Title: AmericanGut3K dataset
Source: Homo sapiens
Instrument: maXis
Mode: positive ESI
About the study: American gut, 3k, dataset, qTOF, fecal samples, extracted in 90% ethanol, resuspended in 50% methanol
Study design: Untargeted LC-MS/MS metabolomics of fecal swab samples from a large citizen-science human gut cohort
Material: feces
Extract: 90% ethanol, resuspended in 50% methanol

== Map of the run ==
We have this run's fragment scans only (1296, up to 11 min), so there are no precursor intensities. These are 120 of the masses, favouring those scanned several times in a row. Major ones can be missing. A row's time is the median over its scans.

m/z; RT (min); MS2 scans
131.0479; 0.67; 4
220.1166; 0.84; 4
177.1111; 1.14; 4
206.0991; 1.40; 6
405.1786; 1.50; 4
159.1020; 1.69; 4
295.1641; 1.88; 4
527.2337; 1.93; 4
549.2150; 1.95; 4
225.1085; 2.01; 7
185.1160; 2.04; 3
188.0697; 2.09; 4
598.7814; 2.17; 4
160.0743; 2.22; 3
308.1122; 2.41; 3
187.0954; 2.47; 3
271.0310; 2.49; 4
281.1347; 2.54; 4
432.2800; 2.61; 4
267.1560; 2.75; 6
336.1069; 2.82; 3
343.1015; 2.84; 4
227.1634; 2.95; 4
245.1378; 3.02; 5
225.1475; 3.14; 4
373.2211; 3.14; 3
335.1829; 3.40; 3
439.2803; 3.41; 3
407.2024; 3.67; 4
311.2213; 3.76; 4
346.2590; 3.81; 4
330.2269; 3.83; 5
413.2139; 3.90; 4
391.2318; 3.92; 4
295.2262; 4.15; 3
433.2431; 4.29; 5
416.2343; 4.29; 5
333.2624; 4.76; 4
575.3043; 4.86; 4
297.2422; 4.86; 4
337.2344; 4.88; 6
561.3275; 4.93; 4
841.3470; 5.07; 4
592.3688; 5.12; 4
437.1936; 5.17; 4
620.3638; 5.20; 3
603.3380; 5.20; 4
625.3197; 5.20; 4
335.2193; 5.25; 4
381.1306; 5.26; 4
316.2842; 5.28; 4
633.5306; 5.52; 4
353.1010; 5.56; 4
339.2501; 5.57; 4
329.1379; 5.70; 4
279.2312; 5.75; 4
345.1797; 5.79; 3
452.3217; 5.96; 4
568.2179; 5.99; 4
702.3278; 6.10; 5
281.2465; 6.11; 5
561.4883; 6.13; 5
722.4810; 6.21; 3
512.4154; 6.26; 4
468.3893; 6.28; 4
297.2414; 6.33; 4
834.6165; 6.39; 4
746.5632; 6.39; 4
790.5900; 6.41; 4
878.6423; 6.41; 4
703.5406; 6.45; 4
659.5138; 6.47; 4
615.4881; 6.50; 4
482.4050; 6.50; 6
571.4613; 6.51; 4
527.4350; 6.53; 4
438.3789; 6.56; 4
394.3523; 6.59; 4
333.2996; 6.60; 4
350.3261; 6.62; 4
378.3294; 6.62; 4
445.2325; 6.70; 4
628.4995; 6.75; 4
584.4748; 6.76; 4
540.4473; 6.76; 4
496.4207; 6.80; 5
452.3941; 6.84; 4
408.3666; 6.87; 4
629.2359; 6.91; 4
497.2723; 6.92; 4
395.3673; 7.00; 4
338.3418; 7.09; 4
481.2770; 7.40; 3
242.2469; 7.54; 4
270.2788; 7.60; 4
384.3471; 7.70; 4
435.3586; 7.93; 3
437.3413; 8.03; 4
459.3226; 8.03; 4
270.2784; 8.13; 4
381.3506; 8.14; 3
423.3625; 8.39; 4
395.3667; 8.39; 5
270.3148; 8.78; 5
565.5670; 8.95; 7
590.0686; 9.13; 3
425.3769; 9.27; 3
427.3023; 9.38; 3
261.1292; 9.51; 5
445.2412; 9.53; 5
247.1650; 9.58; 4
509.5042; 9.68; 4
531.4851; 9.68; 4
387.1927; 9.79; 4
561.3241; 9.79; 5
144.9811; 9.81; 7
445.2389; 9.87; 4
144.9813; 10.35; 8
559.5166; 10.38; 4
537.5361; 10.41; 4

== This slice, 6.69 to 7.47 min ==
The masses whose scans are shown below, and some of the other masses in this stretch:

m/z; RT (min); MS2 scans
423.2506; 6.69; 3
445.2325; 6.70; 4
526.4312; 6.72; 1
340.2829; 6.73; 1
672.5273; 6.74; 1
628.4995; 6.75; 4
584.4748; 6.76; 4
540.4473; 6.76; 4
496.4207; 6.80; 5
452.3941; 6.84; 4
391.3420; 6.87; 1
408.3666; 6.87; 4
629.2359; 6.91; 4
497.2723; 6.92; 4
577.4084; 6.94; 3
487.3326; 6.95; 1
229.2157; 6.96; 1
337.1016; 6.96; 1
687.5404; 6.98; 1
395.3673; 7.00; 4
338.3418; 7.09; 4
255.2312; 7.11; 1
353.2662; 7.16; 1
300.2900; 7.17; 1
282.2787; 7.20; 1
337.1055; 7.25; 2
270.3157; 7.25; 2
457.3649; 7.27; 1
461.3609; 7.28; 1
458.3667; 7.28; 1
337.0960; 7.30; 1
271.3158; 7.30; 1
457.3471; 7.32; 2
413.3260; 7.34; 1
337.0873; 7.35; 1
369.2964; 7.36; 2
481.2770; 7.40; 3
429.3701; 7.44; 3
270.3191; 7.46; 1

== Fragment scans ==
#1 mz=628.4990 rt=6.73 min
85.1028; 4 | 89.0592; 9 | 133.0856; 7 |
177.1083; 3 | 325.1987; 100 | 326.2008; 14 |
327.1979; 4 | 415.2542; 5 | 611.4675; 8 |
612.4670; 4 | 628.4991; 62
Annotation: Tentative composition C32H70NO10+. (p = 0.58).
Chance of each structure for C32H66O10 [M+NH4]+: CCCCCCCCCCCCCCOCCOCCOCCOCCOCCOCCOCCOCCOCCO, p=44%; other, p=56%
Peak assignments: 89.0592 = C4H9O2+; 133.0856 = C6H13O3+; 325.1987 = C18H29O5+; 415.2542 = C18H39O10+; 612.4670 = C31H66NO10+; 628.4991 = C32H70NO10+ (precursor)

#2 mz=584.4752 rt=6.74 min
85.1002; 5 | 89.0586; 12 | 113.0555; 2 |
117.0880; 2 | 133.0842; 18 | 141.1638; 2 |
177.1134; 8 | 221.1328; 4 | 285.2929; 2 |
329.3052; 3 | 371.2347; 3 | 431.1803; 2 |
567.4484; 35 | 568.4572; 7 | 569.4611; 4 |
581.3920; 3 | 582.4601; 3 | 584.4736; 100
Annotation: Tentative composition C30H66NO9+. A better scan would help confirm this. (p = 0.71).
Peak assignments: 85.1002 = C6H13+; 89.0586 = C4H9O2+; 141.1638 = C10H21+; 177.1134 = C11H15NO+•; 221.1328 = C17H17+; 567.4484 = C30H63O9+; 584.4736 = C30H66NO9+ (precursor)

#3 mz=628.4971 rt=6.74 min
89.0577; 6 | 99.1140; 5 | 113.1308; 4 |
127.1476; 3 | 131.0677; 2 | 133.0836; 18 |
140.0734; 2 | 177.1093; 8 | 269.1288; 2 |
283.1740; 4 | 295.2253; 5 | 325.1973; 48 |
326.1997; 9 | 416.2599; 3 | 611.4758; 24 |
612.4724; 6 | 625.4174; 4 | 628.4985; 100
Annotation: Tentative composition C32H70NO10+. A better scan would help confirm this.

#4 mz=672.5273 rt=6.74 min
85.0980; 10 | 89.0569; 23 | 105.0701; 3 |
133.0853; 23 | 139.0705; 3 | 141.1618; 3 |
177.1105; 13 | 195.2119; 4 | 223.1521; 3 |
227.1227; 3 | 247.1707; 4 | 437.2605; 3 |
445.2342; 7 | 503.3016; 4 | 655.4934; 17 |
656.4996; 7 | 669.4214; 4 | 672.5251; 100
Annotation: Tentative composition C34H74NO11+.

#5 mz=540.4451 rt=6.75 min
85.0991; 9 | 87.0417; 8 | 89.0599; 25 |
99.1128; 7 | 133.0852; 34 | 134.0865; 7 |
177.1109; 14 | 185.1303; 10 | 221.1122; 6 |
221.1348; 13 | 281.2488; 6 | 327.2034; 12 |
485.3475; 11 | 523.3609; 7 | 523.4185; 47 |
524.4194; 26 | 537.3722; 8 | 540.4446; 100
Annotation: Ion C28H62NO8+, likely [M+NH4]+ of C28H58O8; structure open.

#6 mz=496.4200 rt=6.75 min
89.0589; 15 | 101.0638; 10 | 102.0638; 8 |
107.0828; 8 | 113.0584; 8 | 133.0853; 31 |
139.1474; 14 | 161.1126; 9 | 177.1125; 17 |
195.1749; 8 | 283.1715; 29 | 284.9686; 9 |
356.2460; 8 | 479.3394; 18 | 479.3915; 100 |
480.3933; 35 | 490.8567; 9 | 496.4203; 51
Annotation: Ion C26H58NO7+, likely [M+NH4]+ of C26H54O7; structure open. (p = 0.75).
Chance of each structure for C26H54O7 [M+NH4]+: 3,6,9,12,15,18-Hexaoxadotriacontan-1-ol, CCCCCCCCCCCCCCOCCOCCOCCOCCOCCOCCO, p=38%; other, p=62%
Peak assignments: 139.1474 = C10H19+; 195.1749 = C13H23O+; 479.3915 = C26H55O7+; 496.4203 = C26H58NO7+ (precursor)

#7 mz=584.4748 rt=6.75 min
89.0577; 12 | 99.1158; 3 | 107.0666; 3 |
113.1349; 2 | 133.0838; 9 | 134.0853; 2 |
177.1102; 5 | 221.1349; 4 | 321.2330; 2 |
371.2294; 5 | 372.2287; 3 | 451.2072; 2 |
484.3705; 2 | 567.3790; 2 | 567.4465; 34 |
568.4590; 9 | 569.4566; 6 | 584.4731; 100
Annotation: Tentative composition C30H66NO9+. A better scan would help confirm this.

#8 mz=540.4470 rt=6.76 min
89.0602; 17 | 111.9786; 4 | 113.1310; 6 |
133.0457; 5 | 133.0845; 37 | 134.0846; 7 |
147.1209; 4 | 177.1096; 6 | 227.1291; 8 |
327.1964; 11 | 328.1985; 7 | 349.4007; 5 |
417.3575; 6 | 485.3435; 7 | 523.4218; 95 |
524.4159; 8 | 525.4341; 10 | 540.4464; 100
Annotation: Ion C28H62NO8+, likely [M+NH4]+ of C28H58O8; structure open. A better scan would help confirm this. (p = 0.70).
Chance of each structure for C28H58O8 [M+NH4]+: CCCCCCCCCCCCCCOCCOCCOCCOCCOCCOCCOCCO, p=24%; other, p=76%
Peak assignments: 523.4218 = C28H59O8+; 524.4159 = C27H58NO8+; 540.4464 = C28H62NO8+ (precursor)

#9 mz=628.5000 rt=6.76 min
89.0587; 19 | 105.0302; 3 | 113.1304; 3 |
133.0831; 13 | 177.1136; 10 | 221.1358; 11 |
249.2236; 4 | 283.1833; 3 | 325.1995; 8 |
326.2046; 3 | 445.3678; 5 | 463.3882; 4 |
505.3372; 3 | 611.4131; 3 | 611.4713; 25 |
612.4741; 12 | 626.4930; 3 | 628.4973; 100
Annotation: Tentative composition C32H70NO10+.

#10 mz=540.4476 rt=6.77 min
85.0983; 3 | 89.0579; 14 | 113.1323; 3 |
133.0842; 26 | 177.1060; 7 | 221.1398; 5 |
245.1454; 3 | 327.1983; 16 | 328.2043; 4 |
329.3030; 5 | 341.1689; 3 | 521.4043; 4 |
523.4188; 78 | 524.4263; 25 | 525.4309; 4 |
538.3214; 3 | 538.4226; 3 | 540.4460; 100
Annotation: Tentative composition C28H62NO8+. A better scan would help confirm this.

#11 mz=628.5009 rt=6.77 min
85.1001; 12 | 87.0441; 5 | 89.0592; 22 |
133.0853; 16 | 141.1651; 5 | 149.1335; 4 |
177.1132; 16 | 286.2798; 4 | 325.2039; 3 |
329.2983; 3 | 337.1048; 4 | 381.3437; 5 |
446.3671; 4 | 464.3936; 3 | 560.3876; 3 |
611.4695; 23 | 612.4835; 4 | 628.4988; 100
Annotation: Tentative composition C32H70NO10+. (p = 0.58).
Chance of each structure for C32H66O10 [M+NH4]+: CCCCCCCCCCCCCCOCCOCCOCCOCCOCCOCCOCCOCCOCCO, p=44%; other, p=56%
Peak assignments: 85.1001 = C6H13+; 87.0441 = C4H7O2+; 89.0592 = C4H9O2+; 133.0853 = C6H13O3+; 464.3936 = C25H54NO6+; 611.4695 = C32H67O10+; 628.4988 = C32H70NO10+ (precursor)

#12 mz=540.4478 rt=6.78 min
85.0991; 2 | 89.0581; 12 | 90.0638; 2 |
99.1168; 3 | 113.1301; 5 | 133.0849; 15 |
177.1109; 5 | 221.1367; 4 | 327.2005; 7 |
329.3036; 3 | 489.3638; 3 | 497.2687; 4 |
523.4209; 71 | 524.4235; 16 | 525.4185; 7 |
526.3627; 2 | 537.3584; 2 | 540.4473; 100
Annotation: Ion C28H62NO8+, likely [M+NH4]+ of C28H58O8; structure open. A better scan would help confirm this. (p = 0.70).
Chance of each structure for C28H58O8 [M+NH4]+: CCCCCCCCCCCCCCOCCOCCOCCOCCOCCOCCOCCO, p=24%; other, p=76%
Peak assignments: 99.1168 = C7H15+; 327.2005 = C14H31O8+; 523.4209 = C28H59O8+; 540.4473 = C28H62NO8+ (precursor)

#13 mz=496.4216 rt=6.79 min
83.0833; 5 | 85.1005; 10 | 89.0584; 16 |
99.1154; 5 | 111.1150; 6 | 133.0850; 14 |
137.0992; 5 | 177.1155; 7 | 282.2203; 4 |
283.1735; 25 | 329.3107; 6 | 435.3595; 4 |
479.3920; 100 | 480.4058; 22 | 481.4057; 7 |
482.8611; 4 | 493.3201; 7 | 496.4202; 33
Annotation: Tentatively 3,6,9,12,15,18-Hexaoxadotriacontan-1-ol, CCCCCCCCCCCCCCOCCOCCOCCOCCOCCOCCO or a related isomer (C26H54O7, [M+NH4]+). A better scan would help confirm this. (p = 0.62).
Peak assignments: 85.1005 = C6H13+; 283.1735 = C12H27O7+; 479.3920 = C26H55O7+; 496.4202 = C26H58NO7+ (precursor)

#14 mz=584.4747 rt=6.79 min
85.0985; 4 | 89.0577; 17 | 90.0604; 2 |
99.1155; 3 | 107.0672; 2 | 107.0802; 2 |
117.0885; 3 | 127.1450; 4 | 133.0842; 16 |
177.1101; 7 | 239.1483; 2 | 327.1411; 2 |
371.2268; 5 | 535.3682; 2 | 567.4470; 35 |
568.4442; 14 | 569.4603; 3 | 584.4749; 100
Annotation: Tentative composition C30H66NO9+. A better scan would help confirm this. (p = 0.73).
Peak assignments: 239.1483 = C10H23O6+; 371.2268 = C16H35O9+; 567.4470 = C30H63O9+; 568.4442 = C29H62NO9+; 584.4749 = C30H66NO9+ (precursor)

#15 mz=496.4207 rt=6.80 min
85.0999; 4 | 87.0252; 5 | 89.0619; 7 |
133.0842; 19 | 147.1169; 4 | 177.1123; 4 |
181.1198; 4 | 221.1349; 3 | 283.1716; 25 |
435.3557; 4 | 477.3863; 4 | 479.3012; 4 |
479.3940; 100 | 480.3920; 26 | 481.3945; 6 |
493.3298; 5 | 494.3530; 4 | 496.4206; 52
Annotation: Tentatively 3,6,9,12,15,18-Hexaoxadotriacontan-1-ol, CCCCCCCCCCCCCCOCCOCCOCCOCCOCCOCCO or a related isomer (C26H54O7, [M+NH4]+). A better scan would help confirm this. (p = 0.62).
Peak assignments: 85.0999 = C6H13+; 479.3940 = C26H55O7+; 496.4206 = C26H58NO7+ (precursor)

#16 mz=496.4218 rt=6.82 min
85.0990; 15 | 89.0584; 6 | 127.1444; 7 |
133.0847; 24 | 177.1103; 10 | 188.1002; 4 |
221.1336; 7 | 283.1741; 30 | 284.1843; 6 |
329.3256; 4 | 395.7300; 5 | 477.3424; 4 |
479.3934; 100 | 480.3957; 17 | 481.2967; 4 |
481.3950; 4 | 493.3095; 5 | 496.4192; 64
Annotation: Tentative composition C26H58NO7+. (p = 0.69).
Chance of each structure for C26H54O7 [M+NH4]+: 3,6,9,12,15,18-Hexaoxadotriacontan-1-ol, CCCCCCCCCCCCCCOCCOCCOCCOCCOCCOCCO, p=44%; other, p=56%
Peak assignments: 283.1741 = C12H27O7+; 479.3934 = C26H55O7+; 496.4192 = C26H58NO7+ (precursor)

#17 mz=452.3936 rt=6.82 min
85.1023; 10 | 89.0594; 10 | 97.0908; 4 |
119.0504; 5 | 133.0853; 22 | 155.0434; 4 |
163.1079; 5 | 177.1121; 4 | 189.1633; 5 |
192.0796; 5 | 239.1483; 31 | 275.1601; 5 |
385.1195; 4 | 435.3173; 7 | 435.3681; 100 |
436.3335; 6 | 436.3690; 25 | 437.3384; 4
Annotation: Neutral losses: NH3 to 435.3681. Low-mass fragments fit 89.0594 C4H9O2+.

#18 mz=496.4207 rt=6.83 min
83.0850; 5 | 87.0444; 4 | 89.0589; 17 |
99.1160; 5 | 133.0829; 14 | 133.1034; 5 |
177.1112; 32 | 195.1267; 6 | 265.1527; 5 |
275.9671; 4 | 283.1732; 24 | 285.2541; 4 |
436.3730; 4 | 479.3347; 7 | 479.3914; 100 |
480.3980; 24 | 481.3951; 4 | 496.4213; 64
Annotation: Tentatively 3,6,9,12,15,18-Hexaoxadotriacontan-1-ol, CCCCCCCCCCCCCCOCCOCCOCCOCCOCCOCCO or a related isomer (C26H54O7, [M+NH4]+). (p = 0.68).
Peak assignments: 83.0850 = C6H11+; 99.1160 = C7H15+; 283.1732 = C12H27O7+; 479.3914 = C26H55O7+; 496.4213 = C26H58NO7+ (precursor)

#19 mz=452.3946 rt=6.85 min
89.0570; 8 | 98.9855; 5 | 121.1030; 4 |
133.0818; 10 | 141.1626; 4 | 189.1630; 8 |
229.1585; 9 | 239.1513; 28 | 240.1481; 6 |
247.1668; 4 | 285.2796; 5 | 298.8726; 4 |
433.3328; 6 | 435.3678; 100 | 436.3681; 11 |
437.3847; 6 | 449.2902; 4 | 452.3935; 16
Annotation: Neutral losses: NH3 to 435.3678.

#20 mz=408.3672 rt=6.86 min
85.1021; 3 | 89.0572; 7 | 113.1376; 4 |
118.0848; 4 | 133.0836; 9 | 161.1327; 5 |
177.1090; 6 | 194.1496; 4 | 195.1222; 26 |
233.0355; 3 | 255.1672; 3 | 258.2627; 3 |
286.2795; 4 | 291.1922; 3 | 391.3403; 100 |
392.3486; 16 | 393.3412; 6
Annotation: Tentative composition C22H50NO5+. This ion alone may not settle the call. (p = 0.67).
Peak assignments: 161.1327 = C12H17+; 195.1222 = C8H19O5+; 391.3403 = C22H47O5+

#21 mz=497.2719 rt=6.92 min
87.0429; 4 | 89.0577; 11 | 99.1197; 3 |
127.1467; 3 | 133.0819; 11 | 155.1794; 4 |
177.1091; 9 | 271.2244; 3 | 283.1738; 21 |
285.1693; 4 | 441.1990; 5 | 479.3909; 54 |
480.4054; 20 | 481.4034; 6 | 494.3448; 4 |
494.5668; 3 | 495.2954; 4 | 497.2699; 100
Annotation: Low-mass fragments fit 155.1794 C11H23+, 87.0429 C4H7O2+.

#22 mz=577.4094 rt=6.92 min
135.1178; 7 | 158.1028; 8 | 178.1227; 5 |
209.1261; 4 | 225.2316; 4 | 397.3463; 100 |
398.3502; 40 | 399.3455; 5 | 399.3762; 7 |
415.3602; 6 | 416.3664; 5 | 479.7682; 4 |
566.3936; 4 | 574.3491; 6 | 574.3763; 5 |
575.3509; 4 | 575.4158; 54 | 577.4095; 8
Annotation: Tentative composition C34H57O7+. A better scan would help confirm this. (p = 0.78).
Chance of each structure for C34H56O7 [M+H]+: CC1CCC2(CC3CC4C5CCC6CC(OC7OC(CO)C(O)C(O)C7O)CCC6(C)C5CCC4(C)C3C2C)OC1, p=7%; CC(C)C(C)CCC(C)C1CCC2C3CC=C4CC(OC5OC(CO)C(O)C(O)C5O)CCC4(C)C3C(=O)CC12C, p=6%; other, p=87%
Peak assignments: 397.3463 = C28H45O+; 399.3455 = C24H47O4+; 577.4095 = C34H57O7+ (precursor)

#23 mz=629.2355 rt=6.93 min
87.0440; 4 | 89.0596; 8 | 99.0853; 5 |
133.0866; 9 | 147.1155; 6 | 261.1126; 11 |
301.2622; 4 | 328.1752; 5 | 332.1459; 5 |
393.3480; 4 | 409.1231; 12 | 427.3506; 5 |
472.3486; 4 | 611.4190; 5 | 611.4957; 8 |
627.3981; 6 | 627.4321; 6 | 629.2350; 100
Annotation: Low-mass fragments fit 133.0866 C6H13O3+, 89.0596 C4H9O2+, 87.0440 C4H7O2+. Commonly read as 133.0866 (polyethylene glycol unit), 89.0596 (polyethylene glycol unit), though other structures fit.

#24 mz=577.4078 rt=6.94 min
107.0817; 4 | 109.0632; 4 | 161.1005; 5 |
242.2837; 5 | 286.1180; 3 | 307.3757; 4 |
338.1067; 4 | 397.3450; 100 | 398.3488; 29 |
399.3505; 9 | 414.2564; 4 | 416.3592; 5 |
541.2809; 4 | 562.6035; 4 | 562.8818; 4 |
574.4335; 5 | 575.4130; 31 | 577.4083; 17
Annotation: Tentative composition C34H57O7+. A better scan would help confirm this. (p = 0.78).
Chance of each structure for C34H56O7 [M+H]+: CC1CCC2(CC3CC4C5CCC6CC(OC7OC(CO)C(O)C(O)C7O)CCC6(C)C5CCC4(C)C3C2C)OC1, p=7%; CC(C)C(C)CCC(C)C1CCC2C3CC=C4CC(OC5OC(CO)C(O)C(O)C5O)CCC4(C)C3C(=O)CC12C, p=6%; other, p=87%
Peak assignments: 397.3450 = C28H45O+; 577.4083 = C34H57O7+ (precursor)

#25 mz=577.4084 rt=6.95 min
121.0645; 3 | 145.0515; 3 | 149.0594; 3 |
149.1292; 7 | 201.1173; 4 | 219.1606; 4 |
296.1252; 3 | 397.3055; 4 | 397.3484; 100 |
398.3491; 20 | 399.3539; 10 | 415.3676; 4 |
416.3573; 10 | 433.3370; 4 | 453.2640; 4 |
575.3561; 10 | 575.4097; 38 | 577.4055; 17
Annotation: Tentative composition C34H57O7+. A better scan would help confirm this.

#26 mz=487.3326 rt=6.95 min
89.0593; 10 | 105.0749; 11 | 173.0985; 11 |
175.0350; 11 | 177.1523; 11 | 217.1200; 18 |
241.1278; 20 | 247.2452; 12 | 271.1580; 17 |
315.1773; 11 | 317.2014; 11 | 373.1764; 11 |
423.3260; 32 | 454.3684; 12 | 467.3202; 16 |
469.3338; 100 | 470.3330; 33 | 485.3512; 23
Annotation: Low-mass fragments fit 89.0593 C4H9O2+.

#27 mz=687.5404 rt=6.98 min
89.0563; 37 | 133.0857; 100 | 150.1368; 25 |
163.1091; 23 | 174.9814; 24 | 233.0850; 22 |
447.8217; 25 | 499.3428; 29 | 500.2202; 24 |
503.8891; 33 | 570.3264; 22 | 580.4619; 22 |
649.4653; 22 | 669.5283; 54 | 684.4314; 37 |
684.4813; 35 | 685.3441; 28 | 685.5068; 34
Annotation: Neutral losses: H2O to 669.5283.

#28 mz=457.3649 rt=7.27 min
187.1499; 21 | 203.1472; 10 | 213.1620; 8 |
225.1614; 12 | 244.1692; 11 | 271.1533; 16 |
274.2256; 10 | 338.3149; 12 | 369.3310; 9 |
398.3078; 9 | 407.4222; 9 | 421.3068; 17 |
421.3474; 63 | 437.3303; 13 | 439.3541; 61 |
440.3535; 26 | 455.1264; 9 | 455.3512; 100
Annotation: Neutral losses: H2O to 439.3541. Tentative formulas, best first: C30H49O3+, score 0.74. Assuming C30H49O3+: peaks explained: 439.3541 C30H47O2+, 421.3474 C30H45O+, 213.1620 C16H21+.

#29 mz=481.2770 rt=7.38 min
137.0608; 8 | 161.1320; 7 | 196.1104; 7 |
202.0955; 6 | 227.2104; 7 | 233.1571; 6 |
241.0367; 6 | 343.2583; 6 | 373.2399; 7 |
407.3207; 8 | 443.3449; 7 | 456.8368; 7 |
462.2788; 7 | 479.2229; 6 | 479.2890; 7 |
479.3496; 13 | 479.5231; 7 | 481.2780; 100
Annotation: Tentative composition C24H42NaO8+. This ion alone may not settle the call.

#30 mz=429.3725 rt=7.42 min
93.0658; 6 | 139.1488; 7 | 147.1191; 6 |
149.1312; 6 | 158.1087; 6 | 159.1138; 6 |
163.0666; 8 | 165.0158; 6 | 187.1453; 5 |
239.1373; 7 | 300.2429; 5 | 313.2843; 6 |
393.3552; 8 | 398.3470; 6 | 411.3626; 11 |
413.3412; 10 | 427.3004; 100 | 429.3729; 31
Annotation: Tentative composition C29H49O2+. Some main peaks are unassigned, so the spectrum may be mixed.

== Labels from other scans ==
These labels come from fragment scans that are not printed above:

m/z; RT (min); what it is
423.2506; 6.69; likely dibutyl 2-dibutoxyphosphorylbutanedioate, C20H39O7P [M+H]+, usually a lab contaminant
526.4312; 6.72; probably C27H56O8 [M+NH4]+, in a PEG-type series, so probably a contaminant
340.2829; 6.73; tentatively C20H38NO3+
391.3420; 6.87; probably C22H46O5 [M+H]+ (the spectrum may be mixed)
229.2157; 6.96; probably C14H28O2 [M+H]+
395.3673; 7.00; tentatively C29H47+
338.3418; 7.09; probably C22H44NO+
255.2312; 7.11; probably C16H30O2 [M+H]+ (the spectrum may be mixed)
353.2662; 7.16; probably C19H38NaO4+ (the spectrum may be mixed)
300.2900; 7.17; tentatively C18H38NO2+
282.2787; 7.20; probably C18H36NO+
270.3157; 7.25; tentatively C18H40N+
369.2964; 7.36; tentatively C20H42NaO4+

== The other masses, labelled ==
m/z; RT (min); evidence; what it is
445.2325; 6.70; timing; probably [M+Na]+ of the molecule that gives 423.2506 (likely dibutyl 2-dibutoxyphosphorylbutanedioate), usually a lab contaminant
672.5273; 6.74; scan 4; tentatively C34H74NO11+, in a PEG-type series, so probably a contaminant
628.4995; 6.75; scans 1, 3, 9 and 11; tentatively C32H70NO10+, in a PEG-type series, so probably a contaminant
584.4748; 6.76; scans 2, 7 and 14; tentatively C30H66NO9+, in a PEG-type series, so probably a contaminant
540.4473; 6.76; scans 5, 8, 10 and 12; probably C28H58O8 [M+NH4]+, in a PEG-type series, so probably a contaminant
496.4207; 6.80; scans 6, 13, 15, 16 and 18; tentatively 3,6,9,12,15,18-Hexaoxadotriacontan-1-ol or an isomer, C26H54O7 [M+NH4]+, usually a lab contaminant
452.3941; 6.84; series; likely an ethoxylated polymer, in a series 44.026 Da apart in neutral mass
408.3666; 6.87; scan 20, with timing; probably [M+NH4]+ of the molecule that gives 391.3420 (C22H46O5)
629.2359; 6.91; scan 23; no label
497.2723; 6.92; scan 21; no label
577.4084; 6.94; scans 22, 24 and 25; tentatively C34H57O7+
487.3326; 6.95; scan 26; no label
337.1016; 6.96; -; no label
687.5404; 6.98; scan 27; no label
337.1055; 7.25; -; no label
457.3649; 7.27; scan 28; no label
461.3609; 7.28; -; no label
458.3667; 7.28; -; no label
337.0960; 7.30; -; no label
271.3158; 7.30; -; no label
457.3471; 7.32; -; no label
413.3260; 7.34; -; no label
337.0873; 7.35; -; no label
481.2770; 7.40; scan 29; tentatively C24H42NaO8+
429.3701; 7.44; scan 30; tentatively C29H49O2+ (the spectrum may be mixed)
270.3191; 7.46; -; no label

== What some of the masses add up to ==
- At 6.69 min, 2 masses probably come from one molecule, likely dibutyl 2-dibutoxyphosphorylbutanedioate (C20H39O7P), usually a lab contaminant: 423.2506 [M+H]+ and 445.2325 [M+Na]+.
- At 6.87 min, 2 masses probably come from one molecule, C22H46O5: 391.3420 [M+H]+ and 408.3666 [M+NH4]+.